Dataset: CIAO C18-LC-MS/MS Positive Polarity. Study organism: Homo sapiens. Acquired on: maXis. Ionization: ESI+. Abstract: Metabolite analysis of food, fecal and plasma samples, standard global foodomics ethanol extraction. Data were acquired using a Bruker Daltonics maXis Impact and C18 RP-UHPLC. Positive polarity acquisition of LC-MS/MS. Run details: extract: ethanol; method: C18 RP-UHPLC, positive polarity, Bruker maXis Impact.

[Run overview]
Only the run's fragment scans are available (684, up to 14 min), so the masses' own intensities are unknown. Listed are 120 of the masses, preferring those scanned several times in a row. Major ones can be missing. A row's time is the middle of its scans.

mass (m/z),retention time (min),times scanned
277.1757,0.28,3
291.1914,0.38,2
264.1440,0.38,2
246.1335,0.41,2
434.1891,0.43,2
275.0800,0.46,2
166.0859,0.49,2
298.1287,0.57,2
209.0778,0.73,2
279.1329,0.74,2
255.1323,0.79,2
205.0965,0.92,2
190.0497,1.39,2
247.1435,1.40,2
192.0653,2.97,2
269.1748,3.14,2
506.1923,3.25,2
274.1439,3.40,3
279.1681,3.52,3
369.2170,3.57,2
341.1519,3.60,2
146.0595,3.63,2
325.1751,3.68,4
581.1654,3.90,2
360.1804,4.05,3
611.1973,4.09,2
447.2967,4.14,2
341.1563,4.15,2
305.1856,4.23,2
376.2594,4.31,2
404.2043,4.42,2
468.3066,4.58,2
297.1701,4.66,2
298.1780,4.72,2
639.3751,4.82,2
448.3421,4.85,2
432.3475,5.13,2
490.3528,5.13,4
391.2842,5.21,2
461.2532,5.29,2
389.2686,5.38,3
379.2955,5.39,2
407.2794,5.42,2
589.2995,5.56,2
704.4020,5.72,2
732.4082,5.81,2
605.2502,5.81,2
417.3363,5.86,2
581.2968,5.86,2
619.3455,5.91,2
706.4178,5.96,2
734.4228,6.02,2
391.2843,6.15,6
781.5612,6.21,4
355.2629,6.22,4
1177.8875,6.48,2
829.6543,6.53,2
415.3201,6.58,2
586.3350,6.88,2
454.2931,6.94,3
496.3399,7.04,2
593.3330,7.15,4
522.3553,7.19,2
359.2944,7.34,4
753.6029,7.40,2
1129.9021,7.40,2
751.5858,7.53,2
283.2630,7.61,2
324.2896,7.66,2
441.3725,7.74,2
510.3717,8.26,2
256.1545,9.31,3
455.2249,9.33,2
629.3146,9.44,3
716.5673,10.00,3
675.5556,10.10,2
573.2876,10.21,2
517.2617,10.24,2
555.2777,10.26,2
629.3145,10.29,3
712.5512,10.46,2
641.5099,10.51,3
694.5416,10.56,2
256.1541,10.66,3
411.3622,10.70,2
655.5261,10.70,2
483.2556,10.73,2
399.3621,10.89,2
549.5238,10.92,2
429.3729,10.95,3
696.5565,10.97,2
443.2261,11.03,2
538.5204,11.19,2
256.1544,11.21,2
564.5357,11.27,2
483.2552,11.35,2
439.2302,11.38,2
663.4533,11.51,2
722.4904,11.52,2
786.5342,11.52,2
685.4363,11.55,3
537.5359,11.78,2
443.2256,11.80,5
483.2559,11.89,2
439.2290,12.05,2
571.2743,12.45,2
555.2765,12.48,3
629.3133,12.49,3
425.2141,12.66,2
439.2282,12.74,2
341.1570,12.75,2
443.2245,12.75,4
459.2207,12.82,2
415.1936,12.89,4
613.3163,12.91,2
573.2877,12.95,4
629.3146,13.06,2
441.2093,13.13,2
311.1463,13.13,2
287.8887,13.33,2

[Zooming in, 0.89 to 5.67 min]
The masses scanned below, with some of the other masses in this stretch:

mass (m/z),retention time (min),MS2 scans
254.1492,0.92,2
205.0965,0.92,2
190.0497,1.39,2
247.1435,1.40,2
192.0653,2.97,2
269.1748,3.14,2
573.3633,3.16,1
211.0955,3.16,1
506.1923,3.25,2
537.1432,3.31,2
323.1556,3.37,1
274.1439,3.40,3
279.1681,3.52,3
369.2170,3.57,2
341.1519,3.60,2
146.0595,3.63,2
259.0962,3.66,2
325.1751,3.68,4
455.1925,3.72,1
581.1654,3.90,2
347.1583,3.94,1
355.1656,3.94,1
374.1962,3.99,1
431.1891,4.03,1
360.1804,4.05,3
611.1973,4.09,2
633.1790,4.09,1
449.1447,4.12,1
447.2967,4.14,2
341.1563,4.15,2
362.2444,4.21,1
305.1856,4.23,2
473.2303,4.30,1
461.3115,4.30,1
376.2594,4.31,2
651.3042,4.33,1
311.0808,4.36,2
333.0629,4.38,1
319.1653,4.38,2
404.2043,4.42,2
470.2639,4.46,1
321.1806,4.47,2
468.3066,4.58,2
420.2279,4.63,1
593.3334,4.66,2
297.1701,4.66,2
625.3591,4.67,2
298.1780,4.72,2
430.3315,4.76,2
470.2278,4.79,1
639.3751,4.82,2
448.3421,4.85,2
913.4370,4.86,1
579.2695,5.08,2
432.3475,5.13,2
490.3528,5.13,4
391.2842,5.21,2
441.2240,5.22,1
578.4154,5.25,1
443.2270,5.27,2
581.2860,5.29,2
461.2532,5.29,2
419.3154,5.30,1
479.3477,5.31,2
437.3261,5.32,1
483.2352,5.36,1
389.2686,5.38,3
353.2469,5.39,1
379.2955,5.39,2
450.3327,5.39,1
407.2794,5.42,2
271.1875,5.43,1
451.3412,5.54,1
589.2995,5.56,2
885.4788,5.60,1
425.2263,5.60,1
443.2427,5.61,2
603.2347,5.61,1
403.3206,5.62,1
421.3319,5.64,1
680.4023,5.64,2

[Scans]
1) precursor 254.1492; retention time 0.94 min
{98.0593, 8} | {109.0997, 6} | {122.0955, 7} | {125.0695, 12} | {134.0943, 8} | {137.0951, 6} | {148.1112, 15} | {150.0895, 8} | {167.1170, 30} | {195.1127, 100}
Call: Fragments with one fitting formula: 167.1170 C9H15N2O+, 148.1112 C10H14N+, 122.0955 C8H12N+. Formula candidates: C12H20N3O3+, score 0.27.

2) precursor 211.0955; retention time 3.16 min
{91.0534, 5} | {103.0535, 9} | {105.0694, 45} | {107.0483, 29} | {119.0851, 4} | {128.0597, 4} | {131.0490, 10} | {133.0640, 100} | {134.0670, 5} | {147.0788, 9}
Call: Likely formula C11H14O4 ([M+H]+, ion C11H15O4+).
Assigned peaks: 133.0640 C9H9O+ (C2H6O3 lost); 131.0490 C9H7O+; 119.0851 C9H11+ (C2H4O4 lost); 107.0483 C7H7O+ (C4H8O3 lost); 105.0694 C8H9+ (C3H6O4 lost); 103.0535 C8H7+ (C3H8O4 lost); 91.0534 C7H7+ (C4H8O4 lost)

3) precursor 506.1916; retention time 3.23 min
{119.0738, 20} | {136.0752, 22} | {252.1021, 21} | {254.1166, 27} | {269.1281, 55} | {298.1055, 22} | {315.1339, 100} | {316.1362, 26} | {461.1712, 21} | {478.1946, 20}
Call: Likely formula C27H27N3O7 ([M+H]+, ion C27H28N3O7+). Likely class: Carboxylic acids and derivatives.
Assigned peaks: 478.1946 C26H28N3O6+ (CO lost); 315.1339 C17H19N2O4+ (C10H9NO3 lost); 298.1055 C17H16NO4+; 269.1281 C16H17N2O2+; 254.1166 C16H16NO2+; 136.0752 C8H10NO+
Structure candidates for C27H27N3O7 [M+H]+, most likely first: NC1Cc2ccc(O)c(c2)Oc2ccc(cc2)CC(C(=O)O)NC(=O)C(Cc2ccc(O)cc2)NC1=O (in silico): 14%; NC1Cc2ccc(cc2)Oc2cc(ccc2O)CC(C(=O)O)N=C(O)C(Cc2ccc(O)cc2)N=C1O (in silico): 3%; none of these: 83%

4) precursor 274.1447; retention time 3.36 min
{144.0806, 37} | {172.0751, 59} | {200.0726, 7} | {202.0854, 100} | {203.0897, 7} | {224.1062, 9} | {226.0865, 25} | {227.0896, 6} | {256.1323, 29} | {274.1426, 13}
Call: Likely formula C16H19NO3 ([M+H]+, ion C16H20NO3+).
Assigned peaks: 274.1426 precursor; 256.1323 C16H18NO2+ (H2O lost); 224.1062 C15H14NO+; 202.0854 C12H12NO2+ (C4H8O lost); 172.0751 C11H10NO+ (C5H10O2 lost); 144.0806 C10H10N+ (C6H10O3 lost)
Structure candidates, most likely first: COc1c(CC2OC2(C)C)c(=O)n(C)c2ccccc12 as [M+H]+: 14%; Edulinine, COc1c(CC(O)C(C)(C)O)c(=O)n(C)c2ccccc12 as [M+H-H2O]+: 11%; Orijanone, COc1c(CC(=O)C(C)C)c(=O)n(C)c2ccccc12 as [M+H]+: 11%; COc1c2c(nc3c(C)cccc13)OC(C(C)(C)O)C2 as [M+H]+ (in silico): 6%; none of these: 58%

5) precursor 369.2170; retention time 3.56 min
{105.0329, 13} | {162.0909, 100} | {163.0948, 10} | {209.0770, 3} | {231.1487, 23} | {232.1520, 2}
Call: Likely formula C22H28N2O3 ([M+H]+, ion C22H29N2O3+).
Assigned peaks: 231.1487 C14H19N2O+ (C8H10O2 lost); 162.0909 C10H12NO+; 105.0329 C7H5O+

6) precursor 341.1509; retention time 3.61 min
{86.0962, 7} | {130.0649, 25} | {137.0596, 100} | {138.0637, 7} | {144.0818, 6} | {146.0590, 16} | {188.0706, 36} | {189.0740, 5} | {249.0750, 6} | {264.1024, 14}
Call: C19H20N2O4, [M+H]+: [nH]1cc(CC(NCc2ccc(O)c(OC)c2)C(=O)O)c2ccccc12 or an isomer (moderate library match).
Assigned peaks: 188.0706 C11H10NO2+ (C8H11NO2 lost); 146.0590 C9H8NO+ (C10H13NO3 lost); 130.0649 C9H8N+

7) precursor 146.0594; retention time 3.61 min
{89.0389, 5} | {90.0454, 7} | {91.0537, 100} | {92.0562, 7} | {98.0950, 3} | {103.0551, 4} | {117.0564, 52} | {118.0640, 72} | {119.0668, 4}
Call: The ion is C9H8NO+.
Assigned peaks: 118.0640 C8H8N+ (CO lost); 117.0564 C8H7N+•; 91.0537 C7H7+ (C2HNO lost); 89.0389 C7H5+ (C2H3NO lost)

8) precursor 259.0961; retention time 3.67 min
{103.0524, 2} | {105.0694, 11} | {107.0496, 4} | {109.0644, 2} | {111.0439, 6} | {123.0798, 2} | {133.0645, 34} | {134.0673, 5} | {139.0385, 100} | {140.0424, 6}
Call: Likely formula C15H14O4 ([M+H]+, ion C15H15O4+).
Assigned peaks: 139.0385 C7H7O3+ (C8H8O lost); 133.0645 C9H9O+ (C6H6O3 lost); 111.0439 C6H7O2+ (C9H8O2 lost); 107.0496 C7H7O+ (C8H8O3 lost); 105.0694 C8H9+ (C7H6O4 lost)
Structure candidates for C15H14O4 [M+H]+, most likely first: Apigeniflavan, Oc1ccc(C2CCc3c(O)cc(O)cc3O2)cc1: 23%; 3-(3-hydroxyphenyl)-3,4-dihydro-2H-chromene-5,7-diol, Oc1cccc(C2COc3cc(O)cc(O)c3C2)c1: 3%; none of these: 74%

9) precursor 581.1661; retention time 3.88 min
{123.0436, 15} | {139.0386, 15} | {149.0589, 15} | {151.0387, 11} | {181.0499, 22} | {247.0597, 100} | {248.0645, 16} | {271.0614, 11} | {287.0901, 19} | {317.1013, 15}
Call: Likely formula C30H28O12 ([M+H]+, ion C30H29O12+).
Assigned peaks: 317.1013 C17H17O6+; 287.0901 C16H15O5+; 247.0597 C13H11O5+; 181.0499 C9H9O4+; 151.0387 C8H7O3+; 149.0589 C9H9O2+; 139.0386 C7H7O3+
Structure candidates for C30H28O12 [M+H]+, most likely first: Gambiriin A1, Oc1cc(O)c(CC(O)C(c2ccc(O)c(O)c2)c2c(O)cc(O)c3c2OC(c2ccc(O)c(O)c2)C(O)C3)c(O)c1: 31%; Gambiriin A3, Oc1cc(O)c(CC(O)C(c2ccc(O)c(O)c2)c2c(O)cc3c(c2O)CC(O)C(c2ccc(O)c(O)c2)O3)c(O)c1: 10%; none of these: 59%

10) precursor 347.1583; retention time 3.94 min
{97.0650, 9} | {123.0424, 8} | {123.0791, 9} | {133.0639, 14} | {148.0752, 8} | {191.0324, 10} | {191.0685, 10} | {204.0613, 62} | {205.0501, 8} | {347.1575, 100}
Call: Fragments with one fitting formula: 97.0650 C6H9O+.

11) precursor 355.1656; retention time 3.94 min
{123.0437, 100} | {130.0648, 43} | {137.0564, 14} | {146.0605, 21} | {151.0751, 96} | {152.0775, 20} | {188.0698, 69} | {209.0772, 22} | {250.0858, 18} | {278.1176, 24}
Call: Fragments with one fitting formula: 151.0751 C9H11O2+, 130.0648 C9H8N+. Often a marker: 130.0648 (indole methylene); isomers are possible.

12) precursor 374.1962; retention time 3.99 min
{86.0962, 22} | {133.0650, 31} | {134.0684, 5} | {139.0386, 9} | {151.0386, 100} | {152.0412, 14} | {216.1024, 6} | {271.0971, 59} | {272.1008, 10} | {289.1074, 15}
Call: Likely formula C21H27NO5 ([M+H]+, ion C21H28NO5+).
Assigned peaks: 151.0386 C8H7O3+; 139.0386 C7H7O3+; 133.0650 C9H9O+; 86.0962 C5H12N+

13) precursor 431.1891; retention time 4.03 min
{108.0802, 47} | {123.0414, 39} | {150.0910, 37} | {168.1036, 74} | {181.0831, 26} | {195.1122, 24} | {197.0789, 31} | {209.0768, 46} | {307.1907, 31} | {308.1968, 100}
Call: Fragments with one fitting formula: 150.0910 C9H12NO+, 108.0802 C7H10N+.

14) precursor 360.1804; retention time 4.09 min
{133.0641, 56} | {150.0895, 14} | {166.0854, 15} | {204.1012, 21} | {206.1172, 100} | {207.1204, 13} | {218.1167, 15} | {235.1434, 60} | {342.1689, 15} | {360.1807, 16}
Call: Best ion formula, uncertain: C20H26NO5+.
Assigned peaks: 360.1807 precursor; 342.1689 C20H24NO4+ (H2O lost); 218.1167 C13H16NO2+ (C7H10O3 lost); 206.1172 C12H16NO2+ (C8H10O3 lost); 204.1012 C12H14NO2+ (C8H12O3 lost); 166.0854 C9H12NO2+ (C11H14O3 lost); 133.0641 C9H9O+

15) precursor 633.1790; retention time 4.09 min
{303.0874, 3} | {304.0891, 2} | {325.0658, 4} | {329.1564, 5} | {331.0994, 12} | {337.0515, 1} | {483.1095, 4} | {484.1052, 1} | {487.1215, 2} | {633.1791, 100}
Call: Hesperidin, COc1ccc(C2CC(=O)c3c(O)cc(OC4OC(COC5OC(C)C(O)C(O)C5O)C(O)C(O)C4O)cc3O2)cc1O or a close isomer (C28H34O15, [M+Na]+).
Assigned peaks: 633.1791 precursor; 487.1215 C24H23O11+; 483.1095 C19H24NaO13+ (C9H10O2 lost); 337.0515 C13H14NaO9+; 331.0994 C12H20NaO9+; 329.1564 C14H26NaO7+
Structure candidates for C28H34O15 [M+Na]+, most likely first: Hesperidin, COc1ccc(C2CC(=O)c3c(O)cc(OC4OC(COC5OC(C)C(O)C(O)C5O)C(O)C(O)C4O)cc3O2)cc1O: 48%; Neohesperidin, COc1ccc(C2CC(=O)c3c(O)cc(OC4OC(CO)C(O)C(O)C4OC4OC(C)C(O)C(O)C4O)cc3O2)cc1O: 12%; Clematin, COc1cc(C2CC(=O)c3c(O)cc(OC4OC(COC5OC(C)C(O)C(O)C5O)C(O)C(O)C4O)cc3O2)ccc1O: 5%; COc1ccc(C2CC(=O)c3c(O)cc(OC4OC(CO)C(OC5OC(C)C(O)C(O)C5O)C(O)C4O)cc3O2)cc1O: 4%; none of these: 31%

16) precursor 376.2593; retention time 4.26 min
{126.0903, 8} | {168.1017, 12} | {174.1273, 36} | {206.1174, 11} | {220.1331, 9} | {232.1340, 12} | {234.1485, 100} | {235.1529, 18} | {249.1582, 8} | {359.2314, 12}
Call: Likely formula C21H33N3O3 ([M+H]+, ion C21H34N3O3+).
Assigned peaks: 359.2314 C21H31N2O3+ (NH3 lost); 249.1582 C14H21N2O2+ (C7H13NO lost); 234.1485 C14H20NO2+ (C7H14N2O lost); 220.1331 C13H18NO2+ (C8H16N2O lost); 206.1174 C12H16NO2+ (C9H18N2O lost); 174.1273 C12H16N+; 168.1017 C9H14NO2+; 126.0903 C7H12NO+

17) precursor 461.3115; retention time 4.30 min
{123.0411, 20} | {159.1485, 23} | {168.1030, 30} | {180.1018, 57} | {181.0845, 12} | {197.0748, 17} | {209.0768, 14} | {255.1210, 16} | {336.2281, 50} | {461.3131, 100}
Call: Fragments with one fitting formula: 159.1485 C8H19N2O+.

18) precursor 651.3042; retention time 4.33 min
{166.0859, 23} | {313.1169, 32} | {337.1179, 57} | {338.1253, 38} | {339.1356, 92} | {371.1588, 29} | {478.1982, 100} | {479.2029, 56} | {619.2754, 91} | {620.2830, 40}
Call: Likely formula C34H42N4O9 ([M+H]+, ion C34H43N4O9+).
Assigned peaks: 620.2830 C33H40N4O8+•; 619.2754 C33H39N4O8+ (CH4O lost); 479.2029 C26H29N3O6+•; 478.1982 C31H28NO4+; 371.1588 C20H23N2O5+; 338.1253 C19H18N2O4+•; 337.1179 C19H17N2O4+; 313.1169 C17H17N2O4+; 166.0859 C9H12NO2+
Structure candidates for C34H42N4O9 [M+H]+, most likely first: COC(=O)C1C(=O)c2c([nH]c(CC3NC(=O)C(C)=C3CCO)c2C)C1c1[nH]c(CC2NC(=O)C(CCO)=C2C)c(C)c1CCC(=O)O (in silico): 17%; none of these: 83%

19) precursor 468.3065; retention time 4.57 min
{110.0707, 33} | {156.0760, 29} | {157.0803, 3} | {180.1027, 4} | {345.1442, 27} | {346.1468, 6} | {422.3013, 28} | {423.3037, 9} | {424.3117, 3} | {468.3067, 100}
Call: Likely formula C24H41N3O6 ([M+H]+, ion C24H42N3O6+).
Assigned peaks: 468.3067 precursor; 422.3013 C23H40N3O4+ (CH2O2 lost); 156.0760 C6H10N3O2+; 110.0707 C5H8N3+

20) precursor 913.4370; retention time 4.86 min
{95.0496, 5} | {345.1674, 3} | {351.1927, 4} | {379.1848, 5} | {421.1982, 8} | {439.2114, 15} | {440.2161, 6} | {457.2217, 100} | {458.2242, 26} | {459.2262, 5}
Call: The ion is C52H65O14+.
Assigned peaks: 457.2217 C26H33O7+; 439.2114 C26H31O6+; 421.1982 C26H29O5+; 95.0496 C6H7O+

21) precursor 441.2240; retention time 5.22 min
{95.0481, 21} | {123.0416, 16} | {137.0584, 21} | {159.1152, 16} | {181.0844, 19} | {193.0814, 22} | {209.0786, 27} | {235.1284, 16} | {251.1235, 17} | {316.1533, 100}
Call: Best ion formula, uncertain: C24H34NaO6+.
Assigned peaks: 251.1235 C12H20NaO4+ (C12H14O2 lost); 181.0844 C10H13O3+; 95.0481 C6H7O+

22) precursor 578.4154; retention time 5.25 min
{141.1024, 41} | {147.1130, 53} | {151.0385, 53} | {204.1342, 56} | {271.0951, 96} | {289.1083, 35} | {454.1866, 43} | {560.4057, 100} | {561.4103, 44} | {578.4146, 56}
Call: Tentatively CC(CCC(=O)NCC(=O)NC(CCCCN)C(=O)O)C1CCC2C3CCC4CC(O)CCC4(C)C3CC(O)C12C or a related isomer (C32H55N3O6, [M+H]+).
Assigned peaks: 578.4146 precursor; 560.4057 C32H54N3O5+ (H2O lost); 289.1083 C19H15NO2+•; 271.0951 C16H15O4+; 204.1342 C8H18N3O3+; 151.0385 C8H7O3+; 147.1130 C6H15N2O2+; 141.1024 C7H13N2O+
Structure candidates for C32H55N3O6 [M+H]+, most likely first: CC(CCC(=O)NCC(=O)NC(CCCCN)C(=O)O)C1CCC2C3CCC4CC(O)CCC4(C)C3CC(O)C12C: 25%; none of these: 75%

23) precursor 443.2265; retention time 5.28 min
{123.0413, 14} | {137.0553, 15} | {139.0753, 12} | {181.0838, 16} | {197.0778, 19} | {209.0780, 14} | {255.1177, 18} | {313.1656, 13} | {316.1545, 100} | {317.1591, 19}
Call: Best ion formula, uncertain: C20H36NaO9+. This scan alone may not settle the call.

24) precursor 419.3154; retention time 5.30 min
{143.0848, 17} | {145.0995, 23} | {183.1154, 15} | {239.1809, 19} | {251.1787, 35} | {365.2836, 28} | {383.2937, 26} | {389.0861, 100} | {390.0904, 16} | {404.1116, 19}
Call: Best ion formula, uncertain: C26H43O4+. Much of the strong signal is not assigned to this ion.

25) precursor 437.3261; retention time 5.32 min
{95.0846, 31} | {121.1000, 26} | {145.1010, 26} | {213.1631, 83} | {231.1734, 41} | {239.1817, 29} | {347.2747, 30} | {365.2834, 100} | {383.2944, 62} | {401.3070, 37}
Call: Likely formula C26H44O5 ([M+H]+, ion C26H45O5+).
Assigned peaks: 383.2944 C26H39O2+ (3 H2O lost); 365.2834 C26H37O+; 231.1734 C16H23O+; 213.1631 C16H21+; 145.1010 C11H13+; 95.0846 C7H11+

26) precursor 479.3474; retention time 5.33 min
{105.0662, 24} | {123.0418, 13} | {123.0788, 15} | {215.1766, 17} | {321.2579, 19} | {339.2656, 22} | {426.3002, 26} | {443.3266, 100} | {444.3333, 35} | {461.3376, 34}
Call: Best ion formula, uncertain: C27H47N2O5+.
Assigned peaks: 444.3333 C27H44N2O3+•; 443.3266 C27H43N2O3+ (2 H2O lost); 426.3002 C27H40NO3+ (2 H2O + NH3 lost); 105.0662 C3H9N2O2+

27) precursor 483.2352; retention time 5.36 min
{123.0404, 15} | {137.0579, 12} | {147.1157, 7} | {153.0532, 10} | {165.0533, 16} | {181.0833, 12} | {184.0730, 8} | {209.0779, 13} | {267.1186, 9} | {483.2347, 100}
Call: Fragments with one fitting formula: 147.1157 C11H15+.

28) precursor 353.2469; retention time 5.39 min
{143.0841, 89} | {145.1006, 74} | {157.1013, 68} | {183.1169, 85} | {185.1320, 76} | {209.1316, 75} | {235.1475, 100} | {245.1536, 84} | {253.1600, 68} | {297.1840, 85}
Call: The ion is C24H33O2+. May be an in-source fragment.
Assigned peaks: 297.1840 C20H25O2+ (C4H8 lost); 245.1536 C16H21O2+ (C8H12 lost); 235.1475 C18H19+ (C6H14O2 lost); 209.1316 C16H17+ (C8H16O2 lost); 185.1320 C14H17+ (C10H16O2 lost); 183.1169 C14H15+ (C10H18O2 lost); 157.1013 C12H13+ (C12H20O2 lost); 145.1006 C11H13+; 143.0841 C11H11+

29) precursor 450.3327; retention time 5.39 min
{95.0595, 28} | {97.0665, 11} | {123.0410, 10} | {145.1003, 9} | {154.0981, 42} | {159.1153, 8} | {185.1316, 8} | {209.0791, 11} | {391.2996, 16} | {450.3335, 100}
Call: Fragments with one fitting formula: 145.1003 C11H13+, 95.0595 C5H7N2+.

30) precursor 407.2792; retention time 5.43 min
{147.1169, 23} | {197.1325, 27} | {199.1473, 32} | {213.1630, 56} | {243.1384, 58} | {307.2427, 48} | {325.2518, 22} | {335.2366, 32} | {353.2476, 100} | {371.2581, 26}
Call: [M+H]+ of 3-alpha-7-beta-12-keto (C24H38O5); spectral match. CC(CCC(=O)O)C1CCC2C3C(O)CC4CC(O)CCC4(C)C3CC(=O)C12C.
Assigned peaks: 371.2581 C24H35O3+ (2 H2O lost); 353.2476 C24H33O2+ (3 H2O lost); 335.2366 C24H31O+; 325.2518 C23H33O+; 213.1630 C16H21+ (C8H18O5 lost); 199.1473 C15H19+; 197.1325 C15H17+; 147.1169 C11H15+

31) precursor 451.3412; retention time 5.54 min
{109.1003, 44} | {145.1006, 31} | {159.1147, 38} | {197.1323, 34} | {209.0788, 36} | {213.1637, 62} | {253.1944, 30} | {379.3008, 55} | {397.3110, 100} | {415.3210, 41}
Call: Fragments with one fitting formula: 145.1006 C11H13+, 109.1003 C8H13+.

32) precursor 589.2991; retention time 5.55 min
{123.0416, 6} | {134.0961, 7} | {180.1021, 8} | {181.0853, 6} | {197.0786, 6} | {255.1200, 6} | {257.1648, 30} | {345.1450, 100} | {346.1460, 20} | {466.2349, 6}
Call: Likely formula C33H40N4O6 ([M+H]+, ion C33H41N4O6+).
Assigned peaks: 345.1450 C21H19N3O2+•; 257.1648 C16H21N2O+; 181.0853 C10H13O3+; 180.1021 C10H14NO2+; 134.0961 C9H12N+
Structure candidates for C33H40N4O6 [M+H]+, most likely first: C=CC1=C(C)C(=O)NC1Cc1[nH]c(Cc2[nH]c3c(c2C)C(=O)CC3=C2NC(C(=O)O)C(C)C2CCC(=O)O)c(CC)c1C: 33%; C=CC1=C(C)C(=O)NC1Cc1[nH]c(Cc2[nH]c3c(c2C)C(=O)CC3=C2NC(CC(=O)O)C(C)C2CC(=O)O)c(CC)c1C: 8%; CC=C1C(Cc2[nH]c(Cc3[nH]c(CC4=NC(=O)C(CC)=C4C)c(C)c3CCC(=O)O)c(CCC(=O)O)c2C)=NC(=O)C1C: 6%; none of these: 53%

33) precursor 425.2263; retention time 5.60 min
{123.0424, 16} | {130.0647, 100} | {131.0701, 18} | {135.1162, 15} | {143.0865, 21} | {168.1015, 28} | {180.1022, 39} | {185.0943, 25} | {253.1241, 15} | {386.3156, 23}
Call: Fragments with one fitting formula: 168.1015 C9H14NO2+, 135.1162 C10H15+, 130.0647 C9H8N+. Often a marker: 130.0647 (indole methylene); isomers are possible.

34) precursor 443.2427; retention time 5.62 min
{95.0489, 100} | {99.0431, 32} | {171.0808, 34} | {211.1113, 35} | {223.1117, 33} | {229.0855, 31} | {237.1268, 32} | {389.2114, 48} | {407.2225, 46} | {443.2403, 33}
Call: Likely formula C26H34O6 ([M+H]+, ion C26H35O6+).
Assigned peaks: 443.2403 precursor; 237.1268 C17H17O+; 229.0855 C14H13O3+; 223.1117 C16H15O+; 211.1113 C15H15O+; 171.0808 C12H11O+; 99.0431 C5H7O2+; 95.0489 C6H7O+
Structure candidates for C26H34O6 [M+H]+, most likely first: CC12C(=O)CC3C(C)(C1=CCC2c1ccoc1)C(O)C1OCC2(C)C(O)CC(O)C3(C)C12: 18%; CC12CCC3C(C)(C(=O)CC4C(C)(C)C(O)CC(O)C34C)C1=CC(=O)OC2c1ccoc1 (in silico): 3%; none of these: 79%

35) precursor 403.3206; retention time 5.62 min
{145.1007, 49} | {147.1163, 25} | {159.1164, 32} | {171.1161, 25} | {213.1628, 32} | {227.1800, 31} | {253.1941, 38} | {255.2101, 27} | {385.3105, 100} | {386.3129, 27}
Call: C26H46O5, [M+H-2H2O]+, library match (level 2). SMILES CC(CCC(O)CCO)C1CCC2C3C(O)CC4CC(O)CCC4(C)C3CC(O)C12C.
Assigned peaks: 255.2101 C19H27+ (C7H16O3 lost); 213.1628 C16H21+ (C10H22O3 lost); 171.1161 C13H15+; 159.1164 C12H15+; 147.1163 C11H15+; 145.1007 C11H13+

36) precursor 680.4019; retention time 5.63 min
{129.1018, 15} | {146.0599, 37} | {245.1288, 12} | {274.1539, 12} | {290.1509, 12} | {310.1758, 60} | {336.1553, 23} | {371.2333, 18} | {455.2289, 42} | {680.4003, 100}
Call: Fragments with one fitting formula: 129.1018 C6H13N2O+.

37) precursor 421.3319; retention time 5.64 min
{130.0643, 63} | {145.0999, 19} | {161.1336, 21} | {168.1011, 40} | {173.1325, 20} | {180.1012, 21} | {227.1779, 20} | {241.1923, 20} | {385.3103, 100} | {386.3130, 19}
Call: Appears at about the same time as scan 35, and together they fit one molecule, C26H46O5, as [M+H-2H2O]+ there and [M+H-H2O]+ here. So this ion is probably C26H45O4+.

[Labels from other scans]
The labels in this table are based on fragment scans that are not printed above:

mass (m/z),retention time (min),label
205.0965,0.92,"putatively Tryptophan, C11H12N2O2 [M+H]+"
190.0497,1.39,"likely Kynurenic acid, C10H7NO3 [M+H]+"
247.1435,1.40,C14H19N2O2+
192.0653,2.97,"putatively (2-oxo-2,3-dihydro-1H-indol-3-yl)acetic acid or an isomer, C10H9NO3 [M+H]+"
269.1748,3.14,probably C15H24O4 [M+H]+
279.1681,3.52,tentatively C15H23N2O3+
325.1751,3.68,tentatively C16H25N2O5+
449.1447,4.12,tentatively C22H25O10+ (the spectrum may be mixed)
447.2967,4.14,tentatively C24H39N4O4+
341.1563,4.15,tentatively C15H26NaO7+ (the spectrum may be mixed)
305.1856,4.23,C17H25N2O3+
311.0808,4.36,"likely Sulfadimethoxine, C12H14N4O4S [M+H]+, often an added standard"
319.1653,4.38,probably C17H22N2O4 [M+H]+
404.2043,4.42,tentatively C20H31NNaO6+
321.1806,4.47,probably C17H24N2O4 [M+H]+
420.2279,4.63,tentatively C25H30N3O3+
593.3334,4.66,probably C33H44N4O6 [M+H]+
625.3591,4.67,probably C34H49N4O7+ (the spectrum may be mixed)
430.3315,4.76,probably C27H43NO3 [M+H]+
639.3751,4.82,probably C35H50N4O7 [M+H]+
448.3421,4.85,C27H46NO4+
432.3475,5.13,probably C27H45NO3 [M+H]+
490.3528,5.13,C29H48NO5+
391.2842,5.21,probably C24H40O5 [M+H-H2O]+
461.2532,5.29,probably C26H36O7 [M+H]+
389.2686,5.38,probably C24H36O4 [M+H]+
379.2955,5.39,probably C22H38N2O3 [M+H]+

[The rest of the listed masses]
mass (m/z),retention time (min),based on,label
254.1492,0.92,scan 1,unlabelled
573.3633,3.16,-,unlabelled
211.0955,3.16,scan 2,probably C11H14O4 [M+H]+
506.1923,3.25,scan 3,probably C27H27N3O7 [M+H]+
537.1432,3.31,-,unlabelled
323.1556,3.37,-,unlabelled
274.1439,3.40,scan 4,probably C16H19NO3 [M+H]+
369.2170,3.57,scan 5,probably C22H28N2O3 [M+H]+
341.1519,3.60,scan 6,"tentatively COc1cc(CNC(Cc2c[nH]c3ccccc23)C(=O)O)ccc1O or an isomer, C19H20N2O4 [M+H]+"
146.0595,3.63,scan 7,C9H8NO+
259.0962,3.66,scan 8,probably C15H14O4 [M+H]+
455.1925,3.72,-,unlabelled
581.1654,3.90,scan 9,probably C30H28O12 [M+H]+
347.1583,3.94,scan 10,unlabelled
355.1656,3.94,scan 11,unlabelled
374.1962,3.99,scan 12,probably C21H27NO5 [M+H]+
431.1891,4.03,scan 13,unlabelled
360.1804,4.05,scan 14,tentatively C20H26NO5+
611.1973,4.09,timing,probably [M+H]+ of the molecule that gives 633.1790 (Hesperidin or an isomer)
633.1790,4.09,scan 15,"Hesperidin or an isomer, C28H34O15 [M+Na]+"
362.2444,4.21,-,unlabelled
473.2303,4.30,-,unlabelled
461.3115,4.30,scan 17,unlabelled
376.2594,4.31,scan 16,probably C21H33N3O3 [M+H]+
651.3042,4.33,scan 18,probably C34H42N4O9 [M+H]+
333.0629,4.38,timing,"probably [M+Na]+ of the molecule that gives 311.0808 (likely Sulfadimethoxine), often an added standard"
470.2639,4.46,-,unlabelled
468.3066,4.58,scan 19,probably C24H41N3O6 [M+H]+
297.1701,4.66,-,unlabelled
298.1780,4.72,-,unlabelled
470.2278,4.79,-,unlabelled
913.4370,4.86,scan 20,C52H65O14+
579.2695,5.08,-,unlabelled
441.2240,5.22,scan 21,tentatively C24H34NaO6+
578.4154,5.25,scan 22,"tentatively CC(CCC(=O)NCC(=O)NC(CCCCN)C(=O)O)C1CCC2C3CCC4CC(O)CCC4(C)C3CC(O)C12C or an isomer, C32H55N3O6 [M+H]+"
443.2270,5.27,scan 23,tentatively C20H36NaO9+
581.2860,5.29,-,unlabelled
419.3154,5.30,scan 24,tentatively C26H43O4+ (the spectrum may be mixed)
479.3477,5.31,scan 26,tentatively C27H47N2O5+
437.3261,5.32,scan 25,probably C26H44O5 [M+H]+
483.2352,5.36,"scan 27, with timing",probably [M+Na]+ of the molecule that gives 461.2532 (C26H36O7)
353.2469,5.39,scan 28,C24H33O2+
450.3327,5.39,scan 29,unlabelled
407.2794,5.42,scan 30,"putatively 3-alpha-7-beta-12-keto, C24H38O5 [M+H]+"
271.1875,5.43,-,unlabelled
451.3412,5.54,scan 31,unlabelled
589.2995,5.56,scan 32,probably C33H40N4O6 [M+H]+
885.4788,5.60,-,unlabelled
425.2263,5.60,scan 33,unlabelled
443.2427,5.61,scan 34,probably C26H34O6 [M+H]+
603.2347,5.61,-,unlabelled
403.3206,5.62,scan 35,"putatively CC(CCC(O)CCO)C1CCC2C3C(O)CC4CC(O)CCC4(C)C3CC(O)C12C, C26H46O5 [M+H-2H2O]+"
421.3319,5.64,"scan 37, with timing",probably [M+H-H2O]+ of the molecule that gives 403.3206 (C26H46O5)
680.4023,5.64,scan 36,unlabelled

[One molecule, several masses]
- At 4.09 min, 2 masses probably come from one molecule, Hesperidin or an isomer (C28H34O15): 633.1790 [M+Na]+ and 611.1973 [M+H]+.
- At 4.36 min, 2 masses probably come from one molecule, likely Sulfadimethoxine (C12H14N4O4S), often an added standard: 311.0808 [M+H]+ and 333.0629 [M+Na]+.
- At 5.29 min, 2 masses probably come from one molecule, C26H36O7: 461.2532 [M+H]+ and 483.2352 [M+Na]+.
- At 5.62 min, 2 masses probably come from one molecule, putatively CC(CCC(O)CCO)C1CCC2C3C(O)CC4CC(O)CCC4(C)C3CC(O)C12C (C26H46O5): 403.3206 [M+H-2H2O]+ and 421.3319 [M+H-H2O]+.